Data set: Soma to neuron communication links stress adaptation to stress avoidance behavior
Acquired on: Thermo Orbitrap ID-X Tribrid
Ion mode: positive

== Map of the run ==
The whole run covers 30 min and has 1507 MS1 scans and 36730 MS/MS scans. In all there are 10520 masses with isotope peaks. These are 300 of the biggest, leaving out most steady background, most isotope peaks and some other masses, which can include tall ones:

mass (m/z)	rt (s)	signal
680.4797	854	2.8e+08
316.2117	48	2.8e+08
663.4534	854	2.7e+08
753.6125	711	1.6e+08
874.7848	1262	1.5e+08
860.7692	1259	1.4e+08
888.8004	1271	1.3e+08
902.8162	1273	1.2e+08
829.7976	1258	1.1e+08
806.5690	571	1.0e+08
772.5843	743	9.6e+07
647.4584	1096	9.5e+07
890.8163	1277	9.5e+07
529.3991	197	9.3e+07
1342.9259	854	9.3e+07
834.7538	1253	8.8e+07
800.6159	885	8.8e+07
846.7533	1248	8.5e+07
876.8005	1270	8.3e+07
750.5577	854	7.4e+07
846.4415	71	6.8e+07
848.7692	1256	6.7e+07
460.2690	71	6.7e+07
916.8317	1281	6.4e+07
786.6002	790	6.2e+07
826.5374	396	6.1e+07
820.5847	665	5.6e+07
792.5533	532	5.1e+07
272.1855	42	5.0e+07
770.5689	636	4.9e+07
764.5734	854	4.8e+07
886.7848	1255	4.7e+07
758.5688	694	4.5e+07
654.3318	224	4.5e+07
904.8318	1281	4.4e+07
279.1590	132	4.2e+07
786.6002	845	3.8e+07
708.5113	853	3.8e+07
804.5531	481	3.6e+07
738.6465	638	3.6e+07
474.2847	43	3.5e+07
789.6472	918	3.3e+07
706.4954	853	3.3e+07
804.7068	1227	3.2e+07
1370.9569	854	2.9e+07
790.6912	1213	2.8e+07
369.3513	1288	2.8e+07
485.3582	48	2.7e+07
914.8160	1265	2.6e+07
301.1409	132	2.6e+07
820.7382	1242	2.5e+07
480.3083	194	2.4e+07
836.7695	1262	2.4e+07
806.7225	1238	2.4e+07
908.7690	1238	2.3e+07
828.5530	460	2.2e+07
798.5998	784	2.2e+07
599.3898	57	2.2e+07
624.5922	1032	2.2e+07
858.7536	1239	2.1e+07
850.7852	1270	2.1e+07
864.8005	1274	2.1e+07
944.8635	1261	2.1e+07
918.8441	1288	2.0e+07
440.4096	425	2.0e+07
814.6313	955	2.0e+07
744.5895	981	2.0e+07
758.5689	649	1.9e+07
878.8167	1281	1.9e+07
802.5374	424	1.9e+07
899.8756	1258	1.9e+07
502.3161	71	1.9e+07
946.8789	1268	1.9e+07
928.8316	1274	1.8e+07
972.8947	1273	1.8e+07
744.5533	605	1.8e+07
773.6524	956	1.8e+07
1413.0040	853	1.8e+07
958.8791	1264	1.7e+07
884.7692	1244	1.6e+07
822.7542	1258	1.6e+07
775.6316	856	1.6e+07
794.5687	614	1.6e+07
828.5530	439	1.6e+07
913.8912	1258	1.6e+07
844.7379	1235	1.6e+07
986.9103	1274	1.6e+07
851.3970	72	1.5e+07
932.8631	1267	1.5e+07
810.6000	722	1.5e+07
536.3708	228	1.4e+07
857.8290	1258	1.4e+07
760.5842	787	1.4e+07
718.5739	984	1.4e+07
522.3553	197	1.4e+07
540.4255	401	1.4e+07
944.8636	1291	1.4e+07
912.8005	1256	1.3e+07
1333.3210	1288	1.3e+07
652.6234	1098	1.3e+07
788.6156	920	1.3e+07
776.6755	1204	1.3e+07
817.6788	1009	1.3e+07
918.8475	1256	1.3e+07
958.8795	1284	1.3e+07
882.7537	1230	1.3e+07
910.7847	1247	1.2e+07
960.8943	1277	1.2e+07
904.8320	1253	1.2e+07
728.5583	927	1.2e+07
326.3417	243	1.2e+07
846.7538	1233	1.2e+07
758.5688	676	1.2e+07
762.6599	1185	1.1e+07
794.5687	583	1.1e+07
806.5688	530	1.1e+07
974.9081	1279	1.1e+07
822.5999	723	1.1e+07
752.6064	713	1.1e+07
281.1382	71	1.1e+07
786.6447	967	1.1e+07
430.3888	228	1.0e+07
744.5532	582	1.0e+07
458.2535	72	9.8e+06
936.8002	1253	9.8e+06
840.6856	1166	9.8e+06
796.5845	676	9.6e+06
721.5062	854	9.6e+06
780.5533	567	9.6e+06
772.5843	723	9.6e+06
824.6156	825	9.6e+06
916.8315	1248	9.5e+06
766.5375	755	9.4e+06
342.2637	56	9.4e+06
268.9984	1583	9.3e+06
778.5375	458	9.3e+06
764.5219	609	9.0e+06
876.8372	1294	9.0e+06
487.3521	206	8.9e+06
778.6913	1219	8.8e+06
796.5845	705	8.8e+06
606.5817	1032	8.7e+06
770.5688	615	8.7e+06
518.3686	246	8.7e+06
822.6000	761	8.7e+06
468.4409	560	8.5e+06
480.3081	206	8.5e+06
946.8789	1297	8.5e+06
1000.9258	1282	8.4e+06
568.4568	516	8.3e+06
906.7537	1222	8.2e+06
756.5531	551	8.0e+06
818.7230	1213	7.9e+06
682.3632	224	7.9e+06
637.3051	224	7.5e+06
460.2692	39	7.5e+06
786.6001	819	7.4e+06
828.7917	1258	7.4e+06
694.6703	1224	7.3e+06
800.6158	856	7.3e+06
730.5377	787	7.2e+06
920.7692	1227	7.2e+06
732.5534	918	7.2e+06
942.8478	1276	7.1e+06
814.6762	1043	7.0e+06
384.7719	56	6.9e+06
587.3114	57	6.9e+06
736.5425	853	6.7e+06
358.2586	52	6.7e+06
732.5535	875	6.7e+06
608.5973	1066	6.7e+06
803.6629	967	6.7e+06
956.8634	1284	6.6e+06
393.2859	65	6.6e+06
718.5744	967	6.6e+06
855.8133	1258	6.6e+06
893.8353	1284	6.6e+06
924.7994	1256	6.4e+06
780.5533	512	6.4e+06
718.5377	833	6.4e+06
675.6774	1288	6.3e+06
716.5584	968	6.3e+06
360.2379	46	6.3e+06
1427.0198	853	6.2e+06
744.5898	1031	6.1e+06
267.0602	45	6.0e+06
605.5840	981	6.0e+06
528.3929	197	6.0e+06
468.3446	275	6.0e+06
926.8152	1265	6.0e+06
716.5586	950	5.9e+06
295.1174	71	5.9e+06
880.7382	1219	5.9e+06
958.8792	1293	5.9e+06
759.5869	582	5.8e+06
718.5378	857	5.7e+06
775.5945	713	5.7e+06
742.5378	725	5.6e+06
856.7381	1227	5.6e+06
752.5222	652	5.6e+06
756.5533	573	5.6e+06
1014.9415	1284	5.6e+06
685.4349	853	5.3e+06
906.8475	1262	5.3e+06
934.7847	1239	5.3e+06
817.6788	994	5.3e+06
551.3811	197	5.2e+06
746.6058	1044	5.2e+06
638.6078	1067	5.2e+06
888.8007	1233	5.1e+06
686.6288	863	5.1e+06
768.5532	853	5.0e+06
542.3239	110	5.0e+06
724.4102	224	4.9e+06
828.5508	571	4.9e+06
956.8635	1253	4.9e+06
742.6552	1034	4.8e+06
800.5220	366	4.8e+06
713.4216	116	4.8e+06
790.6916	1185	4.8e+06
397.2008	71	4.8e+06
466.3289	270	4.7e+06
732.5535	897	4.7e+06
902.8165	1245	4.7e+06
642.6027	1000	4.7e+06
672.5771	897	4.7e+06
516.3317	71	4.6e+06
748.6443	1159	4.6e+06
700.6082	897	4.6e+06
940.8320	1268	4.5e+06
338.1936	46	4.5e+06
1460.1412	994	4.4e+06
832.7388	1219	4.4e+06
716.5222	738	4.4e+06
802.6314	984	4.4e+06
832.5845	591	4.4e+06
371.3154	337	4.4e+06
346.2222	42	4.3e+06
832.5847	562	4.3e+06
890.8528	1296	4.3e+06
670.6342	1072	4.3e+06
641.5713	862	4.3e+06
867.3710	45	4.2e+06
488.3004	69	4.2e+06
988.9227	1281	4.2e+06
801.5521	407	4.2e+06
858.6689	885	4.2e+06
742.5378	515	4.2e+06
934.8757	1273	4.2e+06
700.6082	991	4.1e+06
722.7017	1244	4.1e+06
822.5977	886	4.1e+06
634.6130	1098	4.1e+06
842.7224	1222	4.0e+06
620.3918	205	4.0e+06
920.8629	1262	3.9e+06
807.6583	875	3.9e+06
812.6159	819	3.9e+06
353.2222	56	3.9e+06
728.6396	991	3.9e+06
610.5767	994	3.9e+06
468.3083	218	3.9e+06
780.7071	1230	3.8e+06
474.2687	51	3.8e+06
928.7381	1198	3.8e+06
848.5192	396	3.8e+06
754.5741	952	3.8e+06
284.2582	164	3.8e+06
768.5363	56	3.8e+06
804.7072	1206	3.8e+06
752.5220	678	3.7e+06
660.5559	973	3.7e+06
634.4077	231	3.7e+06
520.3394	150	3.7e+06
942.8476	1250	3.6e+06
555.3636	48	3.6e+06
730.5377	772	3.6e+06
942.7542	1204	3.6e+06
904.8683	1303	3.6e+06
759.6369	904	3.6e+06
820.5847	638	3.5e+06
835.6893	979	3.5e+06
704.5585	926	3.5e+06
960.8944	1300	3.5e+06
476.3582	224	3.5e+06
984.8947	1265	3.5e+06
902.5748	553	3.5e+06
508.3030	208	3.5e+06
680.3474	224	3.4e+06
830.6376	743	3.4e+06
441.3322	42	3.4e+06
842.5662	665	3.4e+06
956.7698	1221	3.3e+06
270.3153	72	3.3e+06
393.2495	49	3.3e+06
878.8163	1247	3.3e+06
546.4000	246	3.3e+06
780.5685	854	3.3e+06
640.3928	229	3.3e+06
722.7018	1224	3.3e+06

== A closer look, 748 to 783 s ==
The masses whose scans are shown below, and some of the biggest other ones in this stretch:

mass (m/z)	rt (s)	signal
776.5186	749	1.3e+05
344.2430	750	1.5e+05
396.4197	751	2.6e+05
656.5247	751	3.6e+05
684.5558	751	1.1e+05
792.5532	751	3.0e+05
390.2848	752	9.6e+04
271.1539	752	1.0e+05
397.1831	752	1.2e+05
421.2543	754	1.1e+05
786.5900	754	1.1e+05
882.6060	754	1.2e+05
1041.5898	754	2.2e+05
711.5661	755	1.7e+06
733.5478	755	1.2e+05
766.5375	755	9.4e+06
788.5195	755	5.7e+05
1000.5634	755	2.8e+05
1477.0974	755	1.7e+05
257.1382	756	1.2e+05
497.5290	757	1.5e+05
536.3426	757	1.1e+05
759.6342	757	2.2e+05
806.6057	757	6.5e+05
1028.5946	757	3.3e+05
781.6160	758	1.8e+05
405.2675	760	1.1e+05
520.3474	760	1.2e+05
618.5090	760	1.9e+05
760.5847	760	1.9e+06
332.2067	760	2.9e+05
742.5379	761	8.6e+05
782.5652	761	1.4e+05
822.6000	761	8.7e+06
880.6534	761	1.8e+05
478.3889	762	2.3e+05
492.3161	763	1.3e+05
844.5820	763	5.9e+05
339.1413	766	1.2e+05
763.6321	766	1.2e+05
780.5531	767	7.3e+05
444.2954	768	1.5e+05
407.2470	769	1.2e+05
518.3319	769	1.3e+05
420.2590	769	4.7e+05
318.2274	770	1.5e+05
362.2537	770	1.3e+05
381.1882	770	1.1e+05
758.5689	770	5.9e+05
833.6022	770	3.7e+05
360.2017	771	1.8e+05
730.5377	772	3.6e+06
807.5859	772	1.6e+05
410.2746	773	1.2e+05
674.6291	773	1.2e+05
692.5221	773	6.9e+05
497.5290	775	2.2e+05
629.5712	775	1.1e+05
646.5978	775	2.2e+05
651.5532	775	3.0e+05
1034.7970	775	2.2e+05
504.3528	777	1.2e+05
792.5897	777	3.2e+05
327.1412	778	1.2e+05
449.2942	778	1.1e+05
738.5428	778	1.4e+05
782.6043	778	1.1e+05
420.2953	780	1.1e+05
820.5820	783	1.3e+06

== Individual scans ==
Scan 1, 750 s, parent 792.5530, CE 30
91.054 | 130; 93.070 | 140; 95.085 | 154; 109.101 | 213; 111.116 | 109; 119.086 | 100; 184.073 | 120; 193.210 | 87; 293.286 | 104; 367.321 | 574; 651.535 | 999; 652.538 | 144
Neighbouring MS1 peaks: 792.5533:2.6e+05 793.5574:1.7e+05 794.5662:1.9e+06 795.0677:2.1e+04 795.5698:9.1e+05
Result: Assigned ions: 651.535 C43H71O4+, 109.101 C8H13+, 95.085 C7H11+, 93.070 C7H9+. The ion is C45H79NO8P+. Estimated probability 1.00.

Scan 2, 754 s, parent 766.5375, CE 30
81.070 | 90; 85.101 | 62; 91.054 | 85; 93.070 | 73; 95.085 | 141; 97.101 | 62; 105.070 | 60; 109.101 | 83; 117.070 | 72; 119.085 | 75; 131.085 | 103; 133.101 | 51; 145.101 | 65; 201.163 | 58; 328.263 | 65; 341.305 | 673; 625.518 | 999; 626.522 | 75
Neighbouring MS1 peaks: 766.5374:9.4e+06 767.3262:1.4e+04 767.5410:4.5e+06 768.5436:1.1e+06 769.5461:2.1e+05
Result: Fragments are those of a phosphatidylethanolamine. Mass fits PE 38:5, C43H76NO8P, as [M+H]+.

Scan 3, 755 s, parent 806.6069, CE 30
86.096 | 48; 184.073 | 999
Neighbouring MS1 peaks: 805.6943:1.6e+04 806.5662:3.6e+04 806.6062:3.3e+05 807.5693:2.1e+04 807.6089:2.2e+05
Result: Fragments: 184.073 C5H15NO4P+, 86.096 C5H12N+. The ion is C47H85NO7P+. Estimated probability 0.99. Likely class: Glycerophospholipids.

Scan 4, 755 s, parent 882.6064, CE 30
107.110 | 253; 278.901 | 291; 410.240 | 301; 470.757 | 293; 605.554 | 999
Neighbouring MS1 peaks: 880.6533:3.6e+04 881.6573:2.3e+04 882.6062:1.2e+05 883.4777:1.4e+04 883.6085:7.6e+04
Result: Ion formula probably C45H89NO13P+.

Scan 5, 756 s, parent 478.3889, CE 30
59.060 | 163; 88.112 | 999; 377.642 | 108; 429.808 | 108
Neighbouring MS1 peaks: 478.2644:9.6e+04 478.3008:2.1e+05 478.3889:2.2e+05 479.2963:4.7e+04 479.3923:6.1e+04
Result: Ion formula probably C29H52NO4+. Estimated probability 0.84. The spectrum may be mixed.

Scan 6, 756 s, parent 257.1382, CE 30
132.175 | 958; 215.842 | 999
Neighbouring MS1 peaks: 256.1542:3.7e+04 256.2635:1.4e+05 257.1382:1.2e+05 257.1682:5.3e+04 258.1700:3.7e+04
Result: Ion formula probably C13H21O5+. This ion alone may not settle the call.

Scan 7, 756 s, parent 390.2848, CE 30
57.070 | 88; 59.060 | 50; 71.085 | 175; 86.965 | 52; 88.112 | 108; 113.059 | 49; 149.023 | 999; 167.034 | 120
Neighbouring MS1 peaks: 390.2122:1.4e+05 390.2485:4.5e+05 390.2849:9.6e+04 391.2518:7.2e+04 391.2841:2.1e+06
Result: Ion formula probably C20H40NO6+. This ion alone may not settle the call. Estimated probability 0.73. The spectrum may be mixed.

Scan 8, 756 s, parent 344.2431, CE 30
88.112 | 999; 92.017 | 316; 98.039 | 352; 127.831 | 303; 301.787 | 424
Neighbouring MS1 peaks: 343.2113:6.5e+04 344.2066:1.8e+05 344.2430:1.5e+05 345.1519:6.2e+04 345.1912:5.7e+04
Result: The ion is C18H34NO5+. This scan alone may not settle the call. Much of the strong signal is not assigned to this ion. The spectrum may be mixed.

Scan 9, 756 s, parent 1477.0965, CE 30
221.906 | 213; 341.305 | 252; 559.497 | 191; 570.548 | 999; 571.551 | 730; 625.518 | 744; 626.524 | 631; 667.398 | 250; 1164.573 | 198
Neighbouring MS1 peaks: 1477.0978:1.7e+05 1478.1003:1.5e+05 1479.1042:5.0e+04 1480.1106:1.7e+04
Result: Ion formula probably C80H156N3O16P2+. This ion alone may not settle the call. Much of the strong signal is not assigned to this ion.

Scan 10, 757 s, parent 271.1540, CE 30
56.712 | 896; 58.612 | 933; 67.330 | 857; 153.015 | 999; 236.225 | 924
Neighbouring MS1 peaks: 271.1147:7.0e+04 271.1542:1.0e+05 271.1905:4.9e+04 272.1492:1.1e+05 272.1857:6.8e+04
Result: Ion formula probably C14H23O5+. This ion alone may not settle the call. Much of the strong signal is not assigned to this ion. The spectrum may be mixed.

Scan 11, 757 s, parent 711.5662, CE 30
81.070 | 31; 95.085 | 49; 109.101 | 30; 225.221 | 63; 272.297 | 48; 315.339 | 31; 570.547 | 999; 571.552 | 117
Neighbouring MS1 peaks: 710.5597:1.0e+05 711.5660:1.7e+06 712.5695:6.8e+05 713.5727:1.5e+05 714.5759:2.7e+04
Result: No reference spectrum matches. Tentative formulas, best first: C44H75N2O5+, score 0.28. Mass differences fit C2H8NO4P to 570.547.

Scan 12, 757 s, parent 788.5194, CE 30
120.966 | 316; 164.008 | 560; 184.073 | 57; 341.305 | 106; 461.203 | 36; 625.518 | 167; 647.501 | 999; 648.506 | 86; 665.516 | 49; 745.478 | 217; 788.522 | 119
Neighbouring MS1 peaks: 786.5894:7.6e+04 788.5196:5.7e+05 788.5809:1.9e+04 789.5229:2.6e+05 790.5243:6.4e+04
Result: Elutes with scan 2, and together they fit one molecule, C43H76NO8P, as [M+H]+ there and [M+Na]+ here. That would make the ion C43H76NNaO8P+.

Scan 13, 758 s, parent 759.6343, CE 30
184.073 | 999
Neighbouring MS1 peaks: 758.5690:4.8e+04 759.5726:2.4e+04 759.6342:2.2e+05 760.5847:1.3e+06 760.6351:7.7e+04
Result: SM 38:1;O2, C43H87N2O6P, [M+H]+; sphingomyelin by its class-specific fragments. Only the total of carbons and double bonds is known.

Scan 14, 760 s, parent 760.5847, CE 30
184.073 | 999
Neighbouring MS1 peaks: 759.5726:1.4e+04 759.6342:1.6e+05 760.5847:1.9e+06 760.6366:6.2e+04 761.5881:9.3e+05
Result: C42H83NO8P+; most likely C42H82NO8P as [M+H]+. No structure assigned. Estimated probability 0.94. Likely class: Glycerophospholipids.

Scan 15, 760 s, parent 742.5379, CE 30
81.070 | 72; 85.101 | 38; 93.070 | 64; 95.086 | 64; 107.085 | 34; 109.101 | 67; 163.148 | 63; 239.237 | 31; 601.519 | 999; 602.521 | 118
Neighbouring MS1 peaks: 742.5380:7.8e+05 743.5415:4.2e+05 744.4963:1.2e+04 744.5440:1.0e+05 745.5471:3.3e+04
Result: PE 36:3, C41H76NO8P, [M+H]+; phosphatidylethanolamine by its class-specific fragments.

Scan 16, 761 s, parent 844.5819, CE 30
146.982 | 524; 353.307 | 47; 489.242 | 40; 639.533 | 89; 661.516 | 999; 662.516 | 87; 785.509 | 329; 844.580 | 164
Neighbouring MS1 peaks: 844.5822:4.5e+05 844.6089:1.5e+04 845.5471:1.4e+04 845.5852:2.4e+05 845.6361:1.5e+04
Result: Fragments: 785.509 C44H75NaO8P+, 146.982 C2H5NaO4P+. C47H84NNaO8P+; most likely C47H84NO8P as [M+Na]+. No structure assigned. Estimated probability 0.98.

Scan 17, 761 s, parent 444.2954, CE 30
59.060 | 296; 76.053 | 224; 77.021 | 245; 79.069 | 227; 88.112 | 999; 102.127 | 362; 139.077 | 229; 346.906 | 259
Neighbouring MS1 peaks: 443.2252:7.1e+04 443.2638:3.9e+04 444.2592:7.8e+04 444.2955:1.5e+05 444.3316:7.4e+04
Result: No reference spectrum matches. Formula: undetermined. Small ions: 102.127 C6H16N+, 88.112 C5H14N+, 59.060 C2H7N2+. The spectrum may be mixed.

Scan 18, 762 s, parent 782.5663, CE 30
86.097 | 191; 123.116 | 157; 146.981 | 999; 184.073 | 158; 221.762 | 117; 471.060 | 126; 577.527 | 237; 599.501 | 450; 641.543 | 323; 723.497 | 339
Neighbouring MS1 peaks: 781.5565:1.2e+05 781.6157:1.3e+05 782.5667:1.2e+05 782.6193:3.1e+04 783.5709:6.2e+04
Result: The ion is C42H82NNaO8P+. Estimated probability 0.97. Likely class: Glycerophospholipids.

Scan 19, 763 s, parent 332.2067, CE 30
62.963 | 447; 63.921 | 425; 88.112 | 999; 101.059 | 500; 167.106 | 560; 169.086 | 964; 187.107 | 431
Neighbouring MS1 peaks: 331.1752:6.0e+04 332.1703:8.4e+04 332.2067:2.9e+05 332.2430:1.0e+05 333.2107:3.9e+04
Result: Ion formula probably C16H30NO6+. This spectrum alone may not be enough to confirm it. Estimated probability 0.78.

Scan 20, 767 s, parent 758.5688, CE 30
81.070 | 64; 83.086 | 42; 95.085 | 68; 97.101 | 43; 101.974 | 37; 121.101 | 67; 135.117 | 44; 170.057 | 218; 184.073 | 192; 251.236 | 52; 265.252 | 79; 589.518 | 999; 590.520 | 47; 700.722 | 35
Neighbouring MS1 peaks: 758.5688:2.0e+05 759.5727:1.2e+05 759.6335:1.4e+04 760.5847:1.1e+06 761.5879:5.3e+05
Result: C42H81NO8P+; most likely C42H80NO8P as [M+H]+. No structure assigned. Estimated probability 0.99.
Chance of each structure for C42H80NO8P [M+H]+: CCCCCCCC=CCCCCCCCC(=O)OCC(COP(=O)(O)OCCN(C)C)OC(=O)CCCCCCCC=CCCCCCCCC (in silico) 0.08 | PE-NMe2(20:2(11Z,14Z)/15:0), CCCCCC=CCC=CCCCCCCCCCC(=O)OCC(COP(=O)(O)OCCN(C)C)OC(=O)CCCCCCCCCCCCCC 0.04 | CCCCCCCC=CCCCCCCCC(=O)OC(COC(=O)CCCCCCCC=CCCCCCCCC)COP(=O)(O)OCCN(C)C (in silico) 0.03 | something else 0.85

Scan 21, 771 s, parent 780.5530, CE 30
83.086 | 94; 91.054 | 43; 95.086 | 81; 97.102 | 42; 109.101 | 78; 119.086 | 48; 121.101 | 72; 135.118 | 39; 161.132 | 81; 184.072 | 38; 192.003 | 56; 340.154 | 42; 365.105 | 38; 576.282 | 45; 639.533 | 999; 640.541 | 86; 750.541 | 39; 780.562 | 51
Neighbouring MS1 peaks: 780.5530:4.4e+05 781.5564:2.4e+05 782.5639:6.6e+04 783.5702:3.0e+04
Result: Assigned ions: 640.541 C38H75NO4P+, 639.533 C42H71O4+, 83.086 C6H11+. The ion is C44H79NO8P+. Estimated probability 1.00.

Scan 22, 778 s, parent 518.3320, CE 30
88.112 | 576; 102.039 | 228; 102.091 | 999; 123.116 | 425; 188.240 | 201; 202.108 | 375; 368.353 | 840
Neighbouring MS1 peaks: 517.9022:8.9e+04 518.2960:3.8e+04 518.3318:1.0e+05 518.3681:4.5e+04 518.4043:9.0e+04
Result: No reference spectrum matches. Formula: undetermined. Small ions: 123.116 C9H15+, 102.091 C5H12NO+, 88.112 C5H14N+. The spectrum may be mixed.

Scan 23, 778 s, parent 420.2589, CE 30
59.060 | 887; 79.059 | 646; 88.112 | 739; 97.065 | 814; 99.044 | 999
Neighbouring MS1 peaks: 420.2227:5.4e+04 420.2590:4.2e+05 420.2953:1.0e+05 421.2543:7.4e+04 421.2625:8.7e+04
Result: Fragment formulas: 99.044 C5H7O2+, 97.065 C6H9O+. Ion formula probably C20H38NO8+. Estimated probability 0.64.

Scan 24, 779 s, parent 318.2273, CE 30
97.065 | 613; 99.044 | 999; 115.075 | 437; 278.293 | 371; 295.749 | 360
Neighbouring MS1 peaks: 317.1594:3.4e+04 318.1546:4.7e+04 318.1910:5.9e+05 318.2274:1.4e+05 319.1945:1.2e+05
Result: Ion formula probably C16H32NO5+. This scan alone may not settle the call. Estimated probability 0.82. The spectrum may be mixed.

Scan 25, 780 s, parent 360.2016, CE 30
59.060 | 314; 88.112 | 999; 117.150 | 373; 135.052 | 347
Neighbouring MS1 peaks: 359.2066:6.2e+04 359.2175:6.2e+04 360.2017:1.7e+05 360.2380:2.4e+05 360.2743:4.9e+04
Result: Ion formula probably C17H30NO7+. This ion alone may not settle the call. Estimated probability 0.87. The spectrum may be mixed.

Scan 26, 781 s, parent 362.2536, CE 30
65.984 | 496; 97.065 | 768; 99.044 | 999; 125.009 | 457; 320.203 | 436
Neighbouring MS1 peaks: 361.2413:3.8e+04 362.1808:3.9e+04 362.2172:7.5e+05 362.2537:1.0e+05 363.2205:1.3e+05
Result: Ion formula probably C18H36NO6+. This scan alone may not settle the call. Estimated probability 0.88. The spectrum may be mixed.

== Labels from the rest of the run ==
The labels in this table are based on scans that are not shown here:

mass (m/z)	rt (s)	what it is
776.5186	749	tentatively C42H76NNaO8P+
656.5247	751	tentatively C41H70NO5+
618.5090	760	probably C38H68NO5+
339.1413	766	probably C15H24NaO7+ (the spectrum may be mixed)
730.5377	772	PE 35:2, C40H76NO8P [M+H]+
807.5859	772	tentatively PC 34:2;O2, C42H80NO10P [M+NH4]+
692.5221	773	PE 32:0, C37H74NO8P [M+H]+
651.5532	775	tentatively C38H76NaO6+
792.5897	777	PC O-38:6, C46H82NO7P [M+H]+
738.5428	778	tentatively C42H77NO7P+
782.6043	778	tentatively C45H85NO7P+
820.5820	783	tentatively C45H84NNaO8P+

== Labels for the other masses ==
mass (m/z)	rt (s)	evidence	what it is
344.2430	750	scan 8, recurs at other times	probably C18H34NO5+ (the spectrum may be mixed) (perhaps background, or a peak's tail)
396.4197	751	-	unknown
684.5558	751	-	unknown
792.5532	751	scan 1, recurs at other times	C45H79NO8P+ (perhaps background, or a peak's tail)
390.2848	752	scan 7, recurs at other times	tentatively C20H40NO6+ (the spectrum may be mixed) (perhaps background, or a peak's tail)
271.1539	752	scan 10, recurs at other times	tentatively C14H23O5+ (the spectrum may be mixed) (perhaps background, or a peak's tail)
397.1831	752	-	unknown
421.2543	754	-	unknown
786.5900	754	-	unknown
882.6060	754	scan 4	tentatively C45H89NO13P+
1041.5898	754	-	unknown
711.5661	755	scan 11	unknown
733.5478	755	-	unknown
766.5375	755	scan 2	PE 38:5, C43H76NO8P [M+H]+
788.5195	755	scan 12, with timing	probably [M+Na]+ of the molecule that gives 766.5375 (PE 38:5)
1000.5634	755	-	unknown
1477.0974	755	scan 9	tentatively C80H156N3O16P2+ (the spectrum may be mixed)
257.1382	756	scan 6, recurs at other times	tentatively C13H21O5+ (perhaps background, or a peak's tail)
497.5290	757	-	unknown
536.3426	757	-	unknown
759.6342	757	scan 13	SM 38:1;O2, C43H87N2O6P [M+H]+
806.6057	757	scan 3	C47H85NO7P+
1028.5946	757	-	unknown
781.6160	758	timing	probably [M+Na]+ of the molecule that gives 759.6342 (SM 38:1;O2)
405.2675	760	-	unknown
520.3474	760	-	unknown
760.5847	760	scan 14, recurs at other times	probably C42H82NO8P [M+H]+ (perhaps background, or a peak's tail)
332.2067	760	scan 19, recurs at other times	tentatively C16H30NO6+ (perhaps background, or a peak's tail)
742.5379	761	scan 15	PE 36:3, C41H76NO8P [M+H]+
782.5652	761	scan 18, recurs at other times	C42H82NNaO8P+ (perhaps background, or a peak's tail)
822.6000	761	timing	probably [M+H]+ of the molecule that gives 844.5820 (C47H84NO8P)
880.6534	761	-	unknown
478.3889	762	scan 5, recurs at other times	tentatively C29H52NO4+ (the spectrum may be mixed) (perhaps background, or a peak's tail)
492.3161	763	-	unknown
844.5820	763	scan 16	probably C47H84NO8P [M+Na]+
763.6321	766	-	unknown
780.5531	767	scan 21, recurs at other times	C44H79NO8P+ (perhaps background, or a peak's tail)
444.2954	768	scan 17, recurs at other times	unknown (perhaps background, or a peak's tail)
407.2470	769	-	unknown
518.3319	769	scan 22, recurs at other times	unknown (perhaps background, or a peak's tail)
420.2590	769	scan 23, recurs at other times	tentatively C20H38NO8+ (perhaps background, or a peak's tail)
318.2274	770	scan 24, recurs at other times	tentatively C16H32NO5+ (the spectrum may be mixed) (perhaps background, or a peak's tail)
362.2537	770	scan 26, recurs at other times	tentatively C18H36NO6+ (the spectrum may be mixed) (perhaps background, or a peak's tail)
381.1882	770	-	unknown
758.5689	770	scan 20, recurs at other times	probably C42H80NO8P [M+H]+ (perhaps background, or a peak's tail)
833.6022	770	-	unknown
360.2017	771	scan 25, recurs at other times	tentatively C17H30NO7+ (the spectrum may be mixed) (perhaps background, or a peak's tail)
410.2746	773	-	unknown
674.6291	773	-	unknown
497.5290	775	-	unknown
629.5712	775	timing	probably [M+H]+ of the molecule that gives 651.5532 (tentatively C38H76O6)
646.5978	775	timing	probably [M+NH4]+ of the molecule that gives 651.5532 (tentatively C38H76O6)
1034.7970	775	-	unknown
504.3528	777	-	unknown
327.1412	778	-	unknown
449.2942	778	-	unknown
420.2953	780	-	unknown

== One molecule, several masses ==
- At 755 s, 2 masses probably come from one molecule, PE 38:5 (C43H76NO8P): 766.5375 [M+H]+ and 788.5195 [M+Na]+.
- At 757 s, 2 masses probably come from one molecule, SM 38:1;O2 (C43H87N2O6P): 759.6342 [M+H]+ and 781.6160 [M+Na]+.
- At 763 s, 2 masses probably come from one molecule, C47H84NO8P: 844.5820 [M+Na]+ and 822.6000 [M+H]+.
- At 775 s, 3 masses probably come from one molecule, C38H76O6: 651.5532 [M+Na]+, 629.5712 [M+H]+ and 646.5978 [M+NH4]+.